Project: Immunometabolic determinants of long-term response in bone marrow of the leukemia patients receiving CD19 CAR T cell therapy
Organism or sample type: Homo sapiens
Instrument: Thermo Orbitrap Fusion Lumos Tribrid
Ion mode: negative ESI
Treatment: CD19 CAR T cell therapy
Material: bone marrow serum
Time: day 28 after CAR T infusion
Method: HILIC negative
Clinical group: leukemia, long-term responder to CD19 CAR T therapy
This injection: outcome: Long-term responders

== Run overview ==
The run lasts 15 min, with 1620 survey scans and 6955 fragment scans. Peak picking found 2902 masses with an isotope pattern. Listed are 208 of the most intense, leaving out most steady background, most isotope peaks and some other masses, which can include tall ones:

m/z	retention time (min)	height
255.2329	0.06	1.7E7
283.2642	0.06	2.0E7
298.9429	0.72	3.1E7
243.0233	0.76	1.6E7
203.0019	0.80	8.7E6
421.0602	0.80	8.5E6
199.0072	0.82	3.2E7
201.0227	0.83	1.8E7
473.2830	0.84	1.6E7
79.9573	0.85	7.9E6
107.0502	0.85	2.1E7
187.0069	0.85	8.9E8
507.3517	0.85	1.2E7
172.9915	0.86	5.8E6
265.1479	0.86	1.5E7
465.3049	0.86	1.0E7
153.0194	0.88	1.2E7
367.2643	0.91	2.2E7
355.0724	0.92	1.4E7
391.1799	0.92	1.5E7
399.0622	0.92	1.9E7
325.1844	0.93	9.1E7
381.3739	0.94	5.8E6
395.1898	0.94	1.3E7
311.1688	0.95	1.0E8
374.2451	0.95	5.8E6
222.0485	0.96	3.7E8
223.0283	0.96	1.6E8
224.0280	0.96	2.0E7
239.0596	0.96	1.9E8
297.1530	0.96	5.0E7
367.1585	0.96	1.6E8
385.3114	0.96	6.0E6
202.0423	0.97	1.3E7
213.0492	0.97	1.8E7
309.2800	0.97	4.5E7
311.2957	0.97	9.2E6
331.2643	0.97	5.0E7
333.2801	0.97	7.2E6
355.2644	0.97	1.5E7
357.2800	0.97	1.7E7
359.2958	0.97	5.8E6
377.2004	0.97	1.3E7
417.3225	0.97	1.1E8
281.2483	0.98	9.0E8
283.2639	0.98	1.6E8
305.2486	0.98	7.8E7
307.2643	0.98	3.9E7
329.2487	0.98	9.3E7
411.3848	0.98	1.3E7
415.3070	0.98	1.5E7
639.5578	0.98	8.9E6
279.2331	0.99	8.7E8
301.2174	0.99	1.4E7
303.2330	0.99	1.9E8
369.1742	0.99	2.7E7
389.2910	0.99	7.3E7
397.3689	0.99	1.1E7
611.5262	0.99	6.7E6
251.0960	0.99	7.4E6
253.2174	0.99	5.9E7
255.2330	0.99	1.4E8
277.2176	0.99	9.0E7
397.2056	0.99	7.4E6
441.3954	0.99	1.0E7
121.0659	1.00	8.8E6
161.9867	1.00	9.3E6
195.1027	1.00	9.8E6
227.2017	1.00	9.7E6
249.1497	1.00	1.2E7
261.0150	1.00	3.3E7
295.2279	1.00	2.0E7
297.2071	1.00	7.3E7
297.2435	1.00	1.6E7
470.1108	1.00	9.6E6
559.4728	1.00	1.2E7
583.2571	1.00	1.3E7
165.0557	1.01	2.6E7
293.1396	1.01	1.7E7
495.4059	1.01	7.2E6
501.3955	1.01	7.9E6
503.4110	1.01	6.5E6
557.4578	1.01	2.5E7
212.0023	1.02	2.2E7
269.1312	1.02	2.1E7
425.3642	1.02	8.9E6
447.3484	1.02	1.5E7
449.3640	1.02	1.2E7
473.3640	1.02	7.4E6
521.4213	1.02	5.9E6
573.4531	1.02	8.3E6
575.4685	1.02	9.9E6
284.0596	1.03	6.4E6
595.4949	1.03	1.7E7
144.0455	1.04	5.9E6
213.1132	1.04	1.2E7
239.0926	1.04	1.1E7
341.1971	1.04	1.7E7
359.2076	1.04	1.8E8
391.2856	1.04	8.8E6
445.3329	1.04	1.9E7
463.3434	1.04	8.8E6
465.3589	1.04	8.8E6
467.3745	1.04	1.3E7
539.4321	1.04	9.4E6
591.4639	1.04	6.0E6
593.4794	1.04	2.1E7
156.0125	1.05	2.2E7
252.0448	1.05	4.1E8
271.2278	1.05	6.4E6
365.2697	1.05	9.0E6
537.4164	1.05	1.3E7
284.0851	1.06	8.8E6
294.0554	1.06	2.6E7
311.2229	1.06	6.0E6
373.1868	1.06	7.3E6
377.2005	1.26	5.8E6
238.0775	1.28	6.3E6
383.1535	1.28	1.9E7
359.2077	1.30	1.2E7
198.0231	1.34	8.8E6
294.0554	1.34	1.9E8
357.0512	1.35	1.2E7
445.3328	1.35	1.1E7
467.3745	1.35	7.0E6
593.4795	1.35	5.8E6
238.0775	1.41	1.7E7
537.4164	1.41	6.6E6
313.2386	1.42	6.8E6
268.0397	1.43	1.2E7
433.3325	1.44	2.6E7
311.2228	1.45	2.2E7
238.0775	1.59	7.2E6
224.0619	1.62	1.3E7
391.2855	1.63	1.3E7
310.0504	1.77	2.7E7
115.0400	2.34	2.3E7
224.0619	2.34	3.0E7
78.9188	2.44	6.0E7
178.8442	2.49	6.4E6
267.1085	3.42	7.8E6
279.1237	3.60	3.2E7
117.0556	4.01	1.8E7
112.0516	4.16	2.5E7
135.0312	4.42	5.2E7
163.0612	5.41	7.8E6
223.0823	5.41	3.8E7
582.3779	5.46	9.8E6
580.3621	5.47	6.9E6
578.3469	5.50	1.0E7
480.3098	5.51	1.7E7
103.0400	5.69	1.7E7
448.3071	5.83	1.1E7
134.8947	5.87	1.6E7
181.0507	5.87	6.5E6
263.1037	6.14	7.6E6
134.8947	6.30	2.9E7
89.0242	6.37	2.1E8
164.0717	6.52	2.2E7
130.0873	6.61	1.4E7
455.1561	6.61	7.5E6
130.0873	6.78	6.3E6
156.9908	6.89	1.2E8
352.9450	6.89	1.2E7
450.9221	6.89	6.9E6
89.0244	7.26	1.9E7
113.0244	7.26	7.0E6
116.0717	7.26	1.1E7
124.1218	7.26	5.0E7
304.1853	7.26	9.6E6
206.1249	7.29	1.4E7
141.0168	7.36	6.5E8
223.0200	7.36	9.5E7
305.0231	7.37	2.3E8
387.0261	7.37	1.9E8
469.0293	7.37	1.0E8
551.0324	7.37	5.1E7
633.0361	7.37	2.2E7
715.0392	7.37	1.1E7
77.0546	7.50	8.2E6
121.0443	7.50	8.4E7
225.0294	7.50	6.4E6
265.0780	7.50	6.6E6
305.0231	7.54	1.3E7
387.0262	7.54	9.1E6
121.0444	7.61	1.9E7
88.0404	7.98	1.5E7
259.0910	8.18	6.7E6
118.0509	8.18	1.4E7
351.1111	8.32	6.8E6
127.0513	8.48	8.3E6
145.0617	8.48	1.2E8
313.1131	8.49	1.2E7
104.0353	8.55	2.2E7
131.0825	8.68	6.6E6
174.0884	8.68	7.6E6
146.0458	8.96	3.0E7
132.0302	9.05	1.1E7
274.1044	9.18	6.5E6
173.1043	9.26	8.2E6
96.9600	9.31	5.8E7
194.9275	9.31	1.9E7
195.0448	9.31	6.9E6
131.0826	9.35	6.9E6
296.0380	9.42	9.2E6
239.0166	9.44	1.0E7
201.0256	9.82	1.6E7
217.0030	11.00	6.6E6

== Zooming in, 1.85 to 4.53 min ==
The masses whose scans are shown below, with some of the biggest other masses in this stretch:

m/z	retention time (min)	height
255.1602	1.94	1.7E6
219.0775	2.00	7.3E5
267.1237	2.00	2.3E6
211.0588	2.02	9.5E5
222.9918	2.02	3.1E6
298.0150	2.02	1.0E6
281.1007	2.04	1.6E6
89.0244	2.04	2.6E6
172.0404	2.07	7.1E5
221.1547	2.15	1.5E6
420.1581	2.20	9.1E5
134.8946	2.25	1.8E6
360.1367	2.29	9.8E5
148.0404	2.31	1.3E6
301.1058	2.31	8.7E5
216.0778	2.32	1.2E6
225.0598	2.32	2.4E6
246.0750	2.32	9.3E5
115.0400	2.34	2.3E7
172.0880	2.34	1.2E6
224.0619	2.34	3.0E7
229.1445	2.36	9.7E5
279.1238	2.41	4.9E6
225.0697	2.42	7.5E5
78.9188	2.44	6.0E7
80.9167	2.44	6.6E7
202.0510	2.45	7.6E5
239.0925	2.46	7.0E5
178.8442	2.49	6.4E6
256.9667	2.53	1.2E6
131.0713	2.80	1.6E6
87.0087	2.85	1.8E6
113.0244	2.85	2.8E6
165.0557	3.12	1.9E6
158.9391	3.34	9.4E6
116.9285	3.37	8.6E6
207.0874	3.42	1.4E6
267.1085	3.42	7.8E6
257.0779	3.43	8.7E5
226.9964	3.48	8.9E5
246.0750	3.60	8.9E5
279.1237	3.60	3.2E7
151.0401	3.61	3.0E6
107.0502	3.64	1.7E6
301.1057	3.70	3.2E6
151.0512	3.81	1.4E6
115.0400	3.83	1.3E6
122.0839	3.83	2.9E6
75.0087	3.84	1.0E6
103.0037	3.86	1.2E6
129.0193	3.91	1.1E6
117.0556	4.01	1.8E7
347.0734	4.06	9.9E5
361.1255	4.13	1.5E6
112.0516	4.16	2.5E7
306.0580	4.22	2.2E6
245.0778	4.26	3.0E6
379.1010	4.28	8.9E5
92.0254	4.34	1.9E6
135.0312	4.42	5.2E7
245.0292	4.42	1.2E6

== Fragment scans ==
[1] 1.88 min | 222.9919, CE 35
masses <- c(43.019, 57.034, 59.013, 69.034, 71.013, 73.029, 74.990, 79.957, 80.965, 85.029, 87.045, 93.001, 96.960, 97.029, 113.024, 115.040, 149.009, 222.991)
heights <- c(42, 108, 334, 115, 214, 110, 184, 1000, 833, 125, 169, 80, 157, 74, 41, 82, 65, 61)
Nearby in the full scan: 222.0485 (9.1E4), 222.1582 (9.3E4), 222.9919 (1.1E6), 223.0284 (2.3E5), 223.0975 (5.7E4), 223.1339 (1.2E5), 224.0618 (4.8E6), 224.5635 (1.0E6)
Likely formula C6H8O7S ([M-H]-, ion C6H7O7S-). (p = 0.98).
Annotated peaks: 222.991 C6H7O7S- precursor | 149.009 C4H5O6- | 115.040 C5H7O3- | 113.024 C5H5O3- | 97.029 C5H5O2- | 96.960 HO4S- | 93.001 C2H5O2S- | 87.045 C4H7O2- | 85.029 C4H5O2- | 80.965 HO3S- | 74.990 C2H3OS- | 73.029 C3H5O2- | 71.013 C3H3O2- | 69.034 C4H5O- | 59.013 C2H3O2- | 57.034 C3H5O- | 43.019 C2H3O-

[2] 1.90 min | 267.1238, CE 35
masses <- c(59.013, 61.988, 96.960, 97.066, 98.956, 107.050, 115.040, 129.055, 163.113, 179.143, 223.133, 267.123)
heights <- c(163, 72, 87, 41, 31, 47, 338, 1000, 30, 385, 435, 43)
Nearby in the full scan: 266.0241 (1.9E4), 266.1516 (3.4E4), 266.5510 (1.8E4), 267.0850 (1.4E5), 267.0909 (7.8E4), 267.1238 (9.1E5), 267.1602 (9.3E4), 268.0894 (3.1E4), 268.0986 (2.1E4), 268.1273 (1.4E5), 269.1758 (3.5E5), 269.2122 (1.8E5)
Likely formula C14H20O5 ([M-H]-, ion C14H19O5-). (p = 0.98).
Structure candidates for C14H20O5 [M-H]-, most likely first: CCCCCc1oc(CCC(=O)O)c(C(=O)O)c1C 0.43 | 2-(2-carboxyethyl)-4,5-dipropylfuran-3-carboxylic acid, CCCc1oc(CCC(=O)O)c(C(=O)O)c1CCC 0.04 | something else 0.53
Annotated peaks: 267.123 C14H19O5- precursor | 223.133 C13H19O3- | 179.143 C12H19O- | 129.055 C6H9O3- | 115.040 C5H7O3- | 107.050 C7H7O- | 97.066 C6H9O- | 59.013 C2H3O2-

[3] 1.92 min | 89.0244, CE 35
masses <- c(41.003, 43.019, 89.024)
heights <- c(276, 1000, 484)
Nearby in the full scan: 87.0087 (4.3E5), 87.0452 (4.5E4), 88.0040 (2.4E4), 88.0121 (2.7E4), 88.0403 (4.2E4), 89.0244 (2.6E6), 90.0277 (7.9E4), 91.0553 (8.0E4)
Composition C3H5O3-; not identified further. (p = 1.00).
Annotated peaks: 89.024 C3H5O3- precursor | 43.019 C2H3O- | 41.003 C2HO-

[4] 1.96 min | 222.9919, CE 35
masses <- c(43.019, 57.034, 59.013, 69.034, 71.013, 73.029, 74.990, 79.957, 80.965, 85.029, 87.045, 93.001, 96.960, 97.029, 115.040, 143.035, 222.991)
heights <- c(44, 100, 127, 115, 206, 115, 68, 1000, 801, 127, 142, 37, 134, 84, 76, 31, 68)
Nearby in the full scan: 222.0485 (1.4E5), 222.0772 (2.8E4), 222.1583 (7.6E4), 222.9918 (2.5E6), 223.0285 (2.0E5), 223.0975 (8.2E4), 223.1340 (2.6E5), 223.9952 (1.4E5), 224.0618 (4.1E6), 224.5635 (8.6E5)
Likely formula C6H8O7S ([M-H]-, ion C6H7O7S-). (p = 0.99).
Annotated peaks: 222.991 C6H7O7S- precursor | 115.040 C5H7O3- | 97.029 C5H5O2- | 96.960 HO4S- | 87.045 C4H7O2- | 85.029 C4H5O2- | 80.965 HO3S- | 74.990 C2H3OS- | 73.029 C3H5O2- | 71.013 C3H3O2- | 69.034 C4H5O- | 59.013 C2H3O2- | 57.034 C3H5O- | 43.019 C2H3O-

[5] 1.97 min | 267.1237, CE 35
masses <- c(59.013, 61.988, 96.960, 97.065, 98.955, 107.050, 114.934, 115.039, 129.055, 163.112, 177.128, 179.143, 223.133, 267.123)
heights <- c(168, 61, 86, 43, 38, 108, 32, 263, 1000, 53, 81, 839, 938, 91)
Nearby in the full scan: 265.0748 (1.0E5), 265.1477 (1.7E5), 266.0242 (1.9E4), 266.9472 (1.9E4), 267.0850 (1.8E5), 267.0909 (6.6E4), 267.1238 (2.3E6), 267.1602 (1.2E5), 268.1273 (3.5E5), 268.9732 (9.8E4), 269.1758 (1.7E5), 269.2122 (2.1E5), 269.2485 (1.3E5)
Likely formula C14H20O5 ([M-H]-, ion C14H19O5-). (p = 0.99).
Structure candidates for C14H20O5 [M-H]-, most likely first: CCCCCc1oc(CCC(=O)O)c(C(=O)O)c1C 0.43 | 2-(2-carboxyethyl)-4,5-dipropylfuran-3-carboxylic acid, CCCc1oc(CCC(=O)O)c(C(=O)O)c1CCC 0.04 | something else 0.53
Annotated peaks: 267.123 C14H19O5- precursor | 223.133 C13H19O3- | 179.143 C12H19O- | 177.128 C12H17O- | 163.112 C11H15O- | 129.055 C6H9O3- | 115.039 C5H7O3- | 107.050 C7H7O- | 97.065 C6H9O- | 59.013 C2H3O2-

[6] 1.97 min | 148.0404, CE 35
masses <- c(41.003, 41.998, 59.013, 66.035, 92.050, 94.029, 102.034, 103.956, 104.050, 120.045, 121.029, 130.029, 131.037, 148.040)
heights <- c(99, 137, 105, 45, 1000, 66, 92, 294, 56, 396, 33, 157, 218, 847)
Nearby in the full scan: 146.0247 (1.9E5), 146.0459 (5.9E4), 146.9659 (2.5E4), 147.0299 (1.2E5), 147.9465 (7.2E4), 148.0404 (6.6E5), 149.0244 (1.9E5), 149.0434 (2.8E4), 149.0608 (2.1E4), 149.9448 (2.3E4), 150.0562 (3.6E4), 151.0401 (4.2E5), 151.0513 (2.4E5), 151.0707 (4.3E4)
Composition C8H6NO2-; not identified further. (p = 1.00). Class: Indoles and derivatives.
Annotated peaks: 148.040 C8H6NO2- precursor | 131.037 C8H5NO-• | 120.045 C7H6NO- | 104.050 C7H6N- | 102.034 C7H4N- | 94.029 C5H4NO- | 92.050 C6H6N- | 66.035 C4H4N- | 59.013 C2H3O2- | 41.998 CNO- | 41.003 C2HO-

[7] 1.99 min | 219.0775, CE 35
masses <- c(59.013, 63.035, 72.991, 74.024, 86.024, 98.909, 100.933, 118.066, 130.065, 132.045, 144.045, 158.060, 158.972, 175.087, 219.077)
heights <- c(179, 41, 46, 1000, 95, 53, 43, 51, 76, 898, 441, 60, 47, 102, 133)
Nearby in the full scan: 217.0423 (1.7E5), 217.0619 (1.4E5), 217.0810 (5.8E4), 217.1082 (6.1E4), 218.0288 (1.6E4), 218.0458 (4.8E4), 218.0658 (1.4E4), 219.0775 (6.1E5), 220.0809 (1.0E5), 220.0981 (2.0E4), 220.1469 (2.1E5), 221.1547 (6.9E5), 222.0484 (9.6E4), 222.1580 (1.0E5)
Composition C11H11N2O3-; not identified further. (p = 1.00). Class: Indoles and derivatives.
Annotated peaks: 219.077 C11H11N2O3- precursor | 175.087 C10H11N2O- | 158.060 C10H8NO- | 144.045 C9H6NO- | 132.045 C8H6NO- | 130.065 C9H8N- | 118.066 C8H8N- | 86.024 C3H4NO2- | 74.024 C2H4NO2- | 59.013 C2H3O2-

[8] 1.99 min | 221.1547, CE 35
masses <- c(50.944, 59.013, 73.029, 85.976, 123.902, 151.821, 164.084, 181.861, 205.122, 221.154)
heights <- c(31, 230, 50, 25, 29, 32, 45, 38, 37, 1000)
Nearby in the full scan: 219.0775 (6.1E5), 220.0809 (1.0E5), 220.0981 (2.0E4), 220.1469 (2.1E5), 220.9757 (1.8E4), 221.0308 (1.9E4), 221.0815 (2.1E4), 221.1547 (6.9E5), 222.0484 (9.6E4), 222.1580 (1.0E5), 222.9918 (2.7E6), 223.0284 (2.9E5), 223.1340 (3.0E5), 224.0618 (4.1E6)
Likely formula C14H22O2 ([M-H]-, ion C14H21O2-). (p = 0.96). Class: Benzene and substituted derivatives.
Structure candidates for C14H22O2 [M-H]-, most likely first: 2,5-Di-tert-butylhydroquinone, CC(C)(C)c1cc(O)c(C(C)(C)C)cc1O 0.41 | 2,6-Di-tert-butylhydroquinone, CC(C)(C)c1cc(O)cc(C(C)(C)C)c1O 0.28 | 3,5-ditert-butylbenzene-1,2-diol, CC(C)(C)c1cc(O)c(O)c(C(C)(C)C)c1 0.03 | something else 0.28
Annotated peaks: 221.154 C14H21O2- precursor | 205.122 C13H17O2- | 164.084 C10H12O2-• | 73.029 C3H5O2- | 59.013 C2H3O2-

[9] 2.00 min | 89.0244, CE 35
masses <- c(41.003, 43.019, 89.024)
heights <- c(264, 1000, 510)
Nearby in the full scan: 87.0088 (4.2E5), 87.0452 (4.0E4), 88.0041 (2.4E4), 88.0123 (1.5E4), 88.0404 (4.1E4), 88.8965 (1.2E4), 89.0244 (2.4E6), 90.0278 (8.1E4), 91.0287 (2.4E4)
Composition C3H5O3-; not identified further. (p = 1.00).
Annotated peaks: 89.024 C3H5O3- precursor | 43.019 C2H3O- | 41.003 C2HO-

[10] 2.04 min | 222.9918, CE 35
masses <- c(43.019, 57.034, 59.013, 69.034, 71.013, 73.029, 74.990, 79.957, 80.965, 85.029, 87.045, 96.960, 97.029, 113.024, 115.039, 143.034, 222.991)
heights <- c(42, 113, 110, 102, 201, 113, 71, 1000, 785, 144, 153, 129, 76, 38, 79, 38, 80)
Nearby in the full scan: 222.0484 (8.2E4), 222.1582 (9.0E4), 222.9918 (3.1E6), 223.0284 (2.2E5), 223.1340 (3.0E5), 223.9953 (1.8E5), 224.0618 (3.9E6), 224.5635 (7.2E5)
Likely formula C6H8O7S ([M-H]-, ion C6H7O7S-). (p = 0.99).
Annotated peaks: 222.991 C6H7O7S- precursor | 115.039 C5H7O3- | 97.029 C5H5O2- | 96.960 HO4S- | 87.045 C4H7O2- | 85.029 C4H5O2- | 80.965 HO3S- | 74.990 C2H3OS- | 73.029 C3H5O2- | 71.013 C3H3O2- | 69.034 C4H5O- | 59.013 C2H3O2- | 57.034 C3H5O- | 43.019 C2H3O-

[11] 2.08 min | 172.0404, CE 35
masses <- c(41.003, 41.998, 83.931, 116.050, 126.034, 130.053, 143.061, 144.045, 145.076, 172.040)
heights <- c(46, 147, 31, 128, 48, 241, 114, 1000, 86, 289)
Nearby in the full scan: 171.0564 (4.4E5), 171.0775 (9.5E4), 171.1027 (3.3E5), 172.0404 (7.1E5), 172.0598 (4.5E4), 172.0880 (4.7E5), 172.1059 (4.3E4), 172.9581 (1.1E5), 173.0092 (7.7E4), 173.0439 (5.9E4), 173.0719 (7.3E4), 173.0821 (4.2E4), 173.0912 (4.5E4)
Likely formula C10H7NO2 ([M-H]-, ion C10H6NO2-). (p = 0.99).
Structure candidates for C10H7NO2 [M-H]-, most likely first: N-Phenylmaleimide, O=C1C=CC(=O)N1c1ccccc1 0.11 | 2-(2-oxo-1H-indol-3-ylidene)acetaldehyde, O=CC=C1C(=O)Nc2ccccc21 0.04 | 2-oxo-1H-quinoline-4-carbaldehyde, O=Cc1cc(=O)[nH]c2ccccc12 0.03 | O=Cc1cc2ccccc2[nH]c1=O 0.03 | something else 0.79
Annotated peaks: 172.040 C10H6NO2- precursor | 144.045 C9H6NO- | 116.050 C8H6N- | 41.998 CNO- | 41.003 C2HO-

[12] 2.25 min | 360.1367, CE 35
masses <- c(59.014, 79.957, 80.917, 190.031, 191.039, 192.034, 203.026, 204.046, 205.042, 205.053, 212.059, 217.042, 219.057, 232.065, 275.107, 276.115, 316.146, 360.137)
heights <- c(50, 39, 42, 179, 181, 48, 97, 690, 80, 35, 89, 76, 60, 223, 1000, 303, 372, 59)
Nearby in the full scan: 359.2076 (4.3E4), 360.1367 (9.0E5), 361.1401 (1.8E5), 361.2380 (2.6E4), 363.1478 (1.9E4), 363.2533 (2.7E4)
[M-H]- of C18H20FN3O4; best candidate, uncertain: Levofloxacin, CC1COc2c(N3CCN(C)CC3)c(F)cc3c(=O)c(C(=O)O)cn1c23. (p = 0.64). Class: Quinolines and derivatives.
Structure candidates for C18H20FN3O4 [M-H]-, most likely first: Levofloxacin, CC1COc2c(N3CCN(C)CC3)c(F)cc3c(=O)c(C(=O)O)cn1c23 0.64 | CC1CN(c2c(F)cc3c(=O)c(C(=O)O)cn(C4CC4)c3c2O)CCN1 0.07 | CC1CN(c2c(F)cc3c(=O)c(C(=O)O)cn4c3c2OCC4C)CCN1 0.06 | something else 0.23
Annotated peaks: 360.137 C18H19FN3O4- precursor | 276.115 C14H15FN3O2- | 275.107 C16H16FO3- | 232.065 C12H9FN2O2-• | 219.057 C11H8FN2O2- | 217.042 C11H6FN2O2- | 205.042 C10H6FN2O2- | 204.046 C11H7FNO2- | 191.039 C10H6FNO2-• | 190.031 C10H5FNO2- | 59.014 C2H3O2-

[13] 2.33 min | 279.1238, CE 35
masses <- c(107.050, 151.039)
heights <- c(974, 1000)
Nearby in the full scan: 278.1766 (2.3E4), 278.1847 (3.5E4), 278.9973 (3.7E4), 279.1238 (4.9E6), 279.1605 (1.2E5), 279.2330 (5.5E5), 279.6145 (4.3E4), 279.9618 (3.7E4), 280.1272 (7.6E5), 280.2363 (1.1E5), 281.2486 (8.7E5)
Likely formula C15H20O5 ([M-H]-, ion C15H19O5-). (p = 0.99). Class: Benzene and substituted derivatives.
Structure candidates for C15H20O5 [M-H]-, most likely first: 3-(4-carboxy-4-methylpentoxy)-4-methylbenzoic acid, Cc1ccc(C(=O)O)cc1OCCCC(C)(C)C(=O)O 0.28 | something else 0.72
Annotated peaks: 151.039 C8H7O3- | 107.050 C7H7O-

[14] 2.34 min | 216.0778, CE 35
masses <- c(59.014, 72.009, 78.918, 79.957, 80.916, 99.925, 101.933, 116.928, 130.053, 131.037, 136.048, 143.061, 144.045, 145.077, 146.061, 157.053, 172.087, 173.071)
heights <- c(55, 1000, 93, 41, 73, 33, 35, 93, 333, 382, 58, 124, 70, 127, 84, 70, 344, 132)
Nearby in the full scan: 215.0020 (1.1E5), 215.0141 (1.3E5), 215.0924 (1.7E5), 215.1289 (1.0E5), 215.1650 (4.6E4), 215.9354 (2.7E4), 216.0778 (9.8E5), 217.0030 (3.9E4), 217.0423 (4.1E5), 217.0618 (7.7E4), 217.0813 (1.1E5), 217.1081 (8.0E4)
Best ion formula, uncertain: C11H10N3O2-. (p = 0.86).
Annotated peaks: 173.071 C10H9N2O- | 172.087 C10H10N3- | 146.061 C9H8NO- | 145.077 C9H9N2- | 144.045 C9H6NO- | 143.061 C9H7N2- | 131.037 C8H5NO-• | 130.053 C8H6N2-• | 72.009 C2H2NO2- | 59.014 C2H3O2-

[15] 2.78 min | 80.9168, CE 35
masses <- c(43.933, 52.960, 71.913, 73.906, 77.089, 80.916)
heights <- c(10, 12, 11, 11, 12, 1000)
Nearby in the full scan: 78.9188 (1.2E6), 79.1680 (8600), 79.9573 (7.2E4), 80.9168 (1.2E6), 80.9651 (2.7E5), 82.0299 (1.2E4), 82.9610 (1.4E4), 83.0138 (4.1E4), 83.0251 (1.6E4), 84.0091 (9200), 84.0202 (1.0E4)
Reads as inorganic or metal-containing ion. (p = 0.65)

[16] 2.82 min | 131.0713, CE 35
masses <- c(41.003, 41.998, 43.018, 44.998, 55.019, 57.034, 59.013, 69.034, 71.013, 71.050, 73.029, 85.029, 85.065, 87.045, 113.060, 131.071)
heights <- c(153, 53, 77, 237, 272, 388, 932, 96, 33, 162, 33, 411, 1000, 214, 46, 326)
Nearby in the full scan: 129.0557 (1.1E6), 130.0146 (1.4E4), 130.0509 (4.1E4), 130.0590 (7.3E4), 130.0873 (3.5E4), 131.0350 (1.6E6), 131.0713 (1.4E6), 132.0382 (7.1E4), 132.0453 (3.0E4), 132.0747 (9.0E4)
Composition C6H11O3-; not identified further. (p = 1.00).
Annotated peaks: 131.071 C6H11O3- precursor | 113.060 C6H9O2- | 87.045 C4H7O2- | 85.065 C5H9O- | 85.029 C4H5O2- | 71.050 C4H7O- | 69.034 C4H5O- | 59.013 C2H3O2- | 57.034 C3H5O- | 55.019 C3H3O- | 44.998 CHO2- | 43.018 C2H3O- | 41.003 C2HO-

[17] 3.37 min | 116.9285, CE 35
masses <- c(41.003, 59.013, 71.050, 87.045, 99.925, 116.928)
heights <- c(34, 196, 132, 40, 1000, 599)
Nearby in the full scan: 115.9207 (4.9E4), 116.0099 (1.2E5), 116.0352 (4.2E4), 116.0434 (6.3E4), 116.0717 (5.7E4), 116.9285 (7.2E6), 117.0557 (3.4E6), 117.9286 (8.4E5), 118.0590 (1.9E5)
No annotation.

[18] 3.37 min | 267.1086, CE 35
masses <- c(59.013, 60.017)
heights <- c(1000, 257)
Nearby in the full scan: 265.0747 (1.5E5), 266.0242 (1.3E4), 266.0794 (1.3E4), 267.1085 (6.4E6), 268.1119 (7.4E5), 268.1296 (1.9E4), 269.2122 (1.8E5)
Best ion formula, uncertain: C10H19O8-. (p = 0.80).
Annotated peaks: 59.013 C2H3O2-

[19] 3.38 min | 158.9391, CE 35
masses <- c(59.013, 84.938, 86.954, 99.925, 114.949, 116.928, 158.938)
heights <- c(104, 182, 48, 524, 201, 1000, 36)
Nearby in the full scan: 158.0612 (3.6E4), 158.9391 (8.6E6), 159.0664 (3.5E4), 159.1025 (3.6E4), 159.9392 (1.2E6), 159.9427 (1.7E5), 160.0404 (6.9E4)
Reads as inorganic or metal-containing ion. (p = 0.80)

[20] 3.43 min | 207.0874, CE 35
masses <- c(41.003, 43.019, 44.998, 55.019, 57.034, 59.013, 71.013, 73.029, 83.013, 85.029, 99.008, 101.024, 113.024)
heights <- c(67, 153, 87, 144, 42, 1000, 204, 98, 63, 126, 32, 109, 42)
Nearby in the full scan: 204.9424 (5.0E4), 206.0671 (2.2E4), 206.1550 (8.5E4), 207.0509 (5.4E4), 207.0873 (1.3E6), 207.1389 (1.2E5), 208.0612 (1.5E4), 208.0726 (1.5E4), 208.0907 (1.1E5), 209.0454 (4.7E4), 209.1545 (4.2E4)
Likely formula C8H16O6 ([M-H]-, ion C8H15O6-). (p = 0.97). Class: Organooxygen compounds.
Structure candidates for C8H16O6 [M-H]-, most likely first: Eleutheroside C, CCOC1OC(CO)C(O)C(O)C1O 0.34 | Ethyl beta-d-galactofuranoside, CCOC1OC(C(O)CO)C(O)C1O 0.05 | 6-ethoxy-2,3,4,5-tetrahydroxyhexanal, CCOCC(O)C(O)C(O)C(O)C=O 0.04 | something else 0.57
Annotated peaks: 113.024 C5H5O3- | 101.024 C4H5O3- | 85.029 C4H5O2- | 83.013 C4H3O2- | 73.029 C3H5O2- | 71.013 C3H3O2- | 59.013 C2H3O2- | 57.034 C3H5O- | 55.019 C3H3O- | 44.998 CHO2- | 43.019 C2H3O- | 41.003 C2HO-

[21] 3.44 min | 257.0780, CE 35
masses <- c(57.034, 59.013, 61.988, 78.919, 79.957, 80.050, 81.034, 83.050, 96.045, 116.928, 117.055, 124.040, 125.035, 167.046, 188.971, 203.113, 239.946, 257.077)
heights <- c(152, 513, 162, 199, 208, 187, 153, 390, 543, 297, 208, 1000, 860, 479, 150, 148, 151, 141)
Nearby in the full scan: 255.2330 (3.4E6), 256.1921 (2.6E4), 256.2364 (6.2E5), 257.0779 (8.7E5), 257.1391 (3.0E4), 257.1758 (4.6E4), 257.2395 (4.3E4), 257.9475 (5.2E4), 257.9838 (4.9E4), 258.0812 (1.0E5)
Composition C10H13N2O6-; not identified further. (p = 1.00). Class: Pyrimidine nucleosides.
Annotated peaks: 257.077 C10H13N2O6- precursor | 167.046 C7H7N2O3- | 125.035 C5H5N2O2- | 124.040 C6H6NO2- | 117.055 C5H9O3- | 96.045 C5H6NO- | 83.050 C5H7O- | 81.034 C5H5O- | 80.050 C5H6N- | 59.013 C2H3O2- | 57.034 C3H5O-

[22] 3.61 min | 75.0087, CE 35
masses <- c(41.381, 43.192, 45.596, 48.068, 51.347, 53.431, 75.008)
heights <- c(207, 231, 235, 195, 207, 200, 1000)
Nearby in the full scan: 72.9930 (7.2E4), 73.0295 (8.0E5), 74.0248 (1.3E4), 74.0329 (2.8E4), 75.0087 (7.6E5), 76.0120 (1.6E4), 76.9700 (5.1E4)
Best ion formula, uncertain: C2H3O3-. A better scan would help confirm this. Some main peaks are unassigned, so the spectrum may be mixed.

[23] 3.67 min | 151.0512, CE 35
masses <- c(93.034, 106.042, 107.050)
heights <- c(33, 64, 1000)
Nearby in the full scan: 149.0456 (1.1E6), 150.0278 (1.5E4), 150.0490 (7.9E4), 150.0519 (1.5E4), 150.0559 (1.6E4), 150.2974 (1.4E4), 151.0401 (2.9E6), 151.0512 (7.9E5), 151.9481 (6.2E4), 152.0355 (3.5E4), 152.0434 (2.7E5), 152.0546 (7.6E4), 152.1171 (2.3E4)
Likely formula C7H8N2O2 ([M-H]-, ion C7H7N2O2-). The spectrum may be mixed.

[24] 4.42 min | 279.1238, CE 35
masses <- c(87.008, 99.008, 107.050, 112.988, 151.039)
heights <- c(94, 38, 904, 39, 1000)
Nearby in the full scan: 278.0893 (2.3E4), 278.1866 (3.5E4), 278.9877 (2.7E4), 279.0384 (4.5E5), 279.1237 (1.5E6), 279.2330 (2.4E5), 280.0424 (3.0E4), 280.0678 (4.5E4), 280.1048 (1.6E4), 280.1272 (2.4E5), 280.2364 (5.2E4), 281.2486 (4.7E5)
Likely formula C15H20O5 ([M-H]-, ion C15H19O5-). (p = 0.99). Class: Benzene and substituted derivatives.
Structure candidates for C15H20O5 [M-H]-, most likely first: 3-(4-carboxy-4-methylpentoxy)-4-methylbenzoic acid, Cc1ccc(C(=O)O)cc1OCCCC(C)(C)C(=O)O 0.28 | something else 0.72
Annotated peaks: 151.039 C8H7O3- | 107.050 C7H7O- | 87.008 C3H3O3-

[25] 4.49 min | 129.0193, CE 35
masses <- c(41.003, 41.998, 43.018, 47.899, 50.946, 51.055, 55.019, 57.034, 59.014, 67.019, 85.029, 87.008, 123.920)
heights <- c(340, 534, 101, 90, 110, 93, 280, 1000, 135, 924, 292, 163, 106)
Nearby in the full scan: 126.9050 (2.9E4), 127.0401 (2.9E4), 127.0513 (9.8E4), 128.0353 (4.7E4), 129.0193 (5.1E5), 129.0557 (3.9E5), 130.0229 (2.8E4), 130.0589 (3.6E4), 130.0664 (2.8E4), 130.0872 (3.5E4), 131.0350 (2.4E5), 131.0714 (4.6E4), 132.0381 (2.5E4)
Likely formula C5H6O4 ([M-H]-, ion C5H5O4-). (p = 0.98).
Structure candidates for C5H6O4 [M-H]-, most likely first: 2-hydroxy-4-oxopent-2-enoic acid, CC(=O)C=C(O)C(=O)O 0.11 | 3-hydroxy-2,3-dihydrofuran-5-carboxylic acid, O=C(O)C1=CC(O)CO1 0.10 | 1-hydroxy-3-oxocyclobutane-1-carboxylic acid, O=C1CC(O)(C(=O)O)C1 0.06 | something else 0.73
Annotated peaks: 87.008 C3H3O3- | 85.029 C4H5O2- | 67.019 C4H3O- | 59.014 C2H3O2- | 57.034 C3H5O- | 55.019 C3H3O- | 43.018 C2H3O- | 41.003 C2HO-

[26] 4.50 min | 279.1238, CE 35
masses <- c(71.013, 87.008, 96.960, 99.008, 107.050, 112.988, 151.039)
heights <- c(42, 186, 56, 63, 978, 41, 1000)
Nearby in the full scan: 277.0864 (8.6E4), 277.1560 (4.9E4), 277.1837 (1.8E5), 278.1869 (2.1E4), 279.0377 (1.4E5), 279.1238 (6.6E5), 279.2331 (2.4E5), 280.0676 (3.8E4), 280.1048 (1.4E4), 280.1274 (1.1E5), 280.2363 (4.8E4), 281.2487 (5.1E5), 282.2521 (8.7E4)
Likely formula C15H20O5 ([M-H]-, ion C15H19O5-). (p = 0.97). Class: Benzene and substituted derivatives.
Structure candidates for C15H20O5 [M-H]-, most likely first: 3-(4-carboxy-4-methylpentoxy)-4-methylbenzoic acid, Cc1ccc(C(=O)O)cc1OCCCC(C)(C)C(=O)O 0.28 | something else 0.72
Annotated peaks: 151.039 C8H7O3- | 112.988 C4HO4- | 107.050 C7H7O- | 99.008 C4H3O3- | 87.008 C3H3O3- | 71.013 C3H3O2-

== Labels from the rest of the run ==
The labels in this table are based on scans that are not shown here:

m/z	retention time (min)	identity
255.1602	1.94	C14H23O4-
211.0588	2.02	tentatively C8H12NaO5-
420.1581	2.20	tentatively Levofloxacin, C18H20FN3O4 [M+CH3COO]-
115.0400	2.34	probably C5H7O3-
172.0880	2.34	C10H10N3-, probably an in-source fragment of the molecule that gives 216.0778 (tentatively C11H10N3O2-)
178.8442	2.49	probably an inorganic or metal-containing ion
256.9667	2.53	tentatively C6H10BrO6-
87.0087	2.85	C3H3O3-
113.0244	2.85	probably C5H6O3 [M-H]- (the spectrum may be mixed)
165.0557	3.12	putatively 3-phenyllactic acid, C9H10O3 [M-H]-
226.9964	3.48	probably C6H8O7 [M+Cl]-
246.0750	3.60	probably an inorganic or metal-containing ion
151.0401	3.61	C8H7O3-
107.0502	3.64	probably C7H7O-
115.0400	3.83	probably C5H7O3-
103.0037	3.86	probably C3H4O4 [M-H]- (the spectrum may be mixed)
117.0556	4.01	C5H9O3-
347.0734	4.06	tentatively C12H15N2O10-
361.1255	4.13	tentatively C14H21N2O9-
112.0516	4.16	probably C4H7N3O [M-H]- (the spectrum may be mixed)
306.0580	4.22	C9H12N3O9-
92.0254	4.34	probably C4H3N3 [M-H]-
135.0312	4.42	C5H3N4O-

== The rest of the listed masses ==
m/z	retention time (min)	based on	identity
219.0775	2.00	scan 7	C11H11N2O3-
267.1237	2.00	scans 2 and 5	probably C14H20O5 [M-H]-
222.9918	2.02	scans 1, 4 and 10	probably C6H8O7S [M-H]-
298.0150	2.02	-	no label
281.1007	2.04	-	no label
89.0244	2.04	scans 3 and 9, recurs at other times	C3H5O3- (perhaps background, or a peak's tail)
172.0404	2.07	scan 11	probably C10H7NO2 [M-H]-
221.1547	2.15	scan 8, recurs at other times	probably C14H22O2 [M-H]- (perhaps background, or a peak's tail)
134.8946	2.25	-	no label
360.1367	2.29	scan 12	tentatively Levofloxacin, C18H20FN3O4 [M-H]-
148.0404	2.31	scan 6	C8H6NO2-
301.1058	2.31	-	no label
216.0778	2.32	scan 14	tentatively C11H10N3O2-
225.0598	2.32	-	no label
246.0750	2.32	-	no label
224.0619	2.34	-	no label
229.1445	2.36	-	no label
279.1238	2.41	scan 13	probably C15H20O5 [M-H]-
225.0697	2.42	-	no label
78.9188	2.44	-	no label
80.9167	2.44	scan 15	probably an inorganic or metal-containing ion
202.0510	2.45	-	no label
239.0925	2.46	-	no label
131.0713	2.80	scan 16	C6H11O3-
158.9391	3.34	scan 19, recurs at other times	probably an inorganic or metal-containing ion (perhaps background, or a peak's tail)
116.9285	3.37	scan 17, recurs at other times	no label (perhaps background, or a peak's tail)
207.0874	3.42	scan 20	probably C8H16O6 [M-H]-
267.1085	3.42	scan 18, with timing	probably [M+CH3COO]- of the molecule that gives 207.0874 (C8H16O6)
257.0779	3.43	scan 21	C10H13N2O6-
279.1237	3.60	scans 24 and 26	probably C15H20O5 [M-H]-
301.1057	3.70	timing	probably [M+Na-2H]- of the molecule that gives 279.1237 (C15H20O5)
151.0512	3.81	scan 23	probably C7H8N2O2 [M-H]- (the spectrum may be mixed)
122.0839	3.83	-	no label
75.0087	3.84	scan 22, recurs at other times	tentatively C2H3O3- (the spectrum may be mixed) (perhaps background, or a peak's tail)
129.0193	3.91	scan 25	probably C5H6O4 [M-H]-
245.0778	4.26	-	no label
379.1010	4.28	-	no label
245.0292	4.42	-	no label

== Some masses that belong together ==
- At 3.42 min, 2 masses probably come from one molecule, C8H16O6: 207.0874 [M-H]- and 267.1085 [M+CH3COO]-.
- At 3.60 min, 2 masses probably come from one molecule, C15H20O5: 279.1237 [M-H]- and 301.1057 [M+Na-2H]-.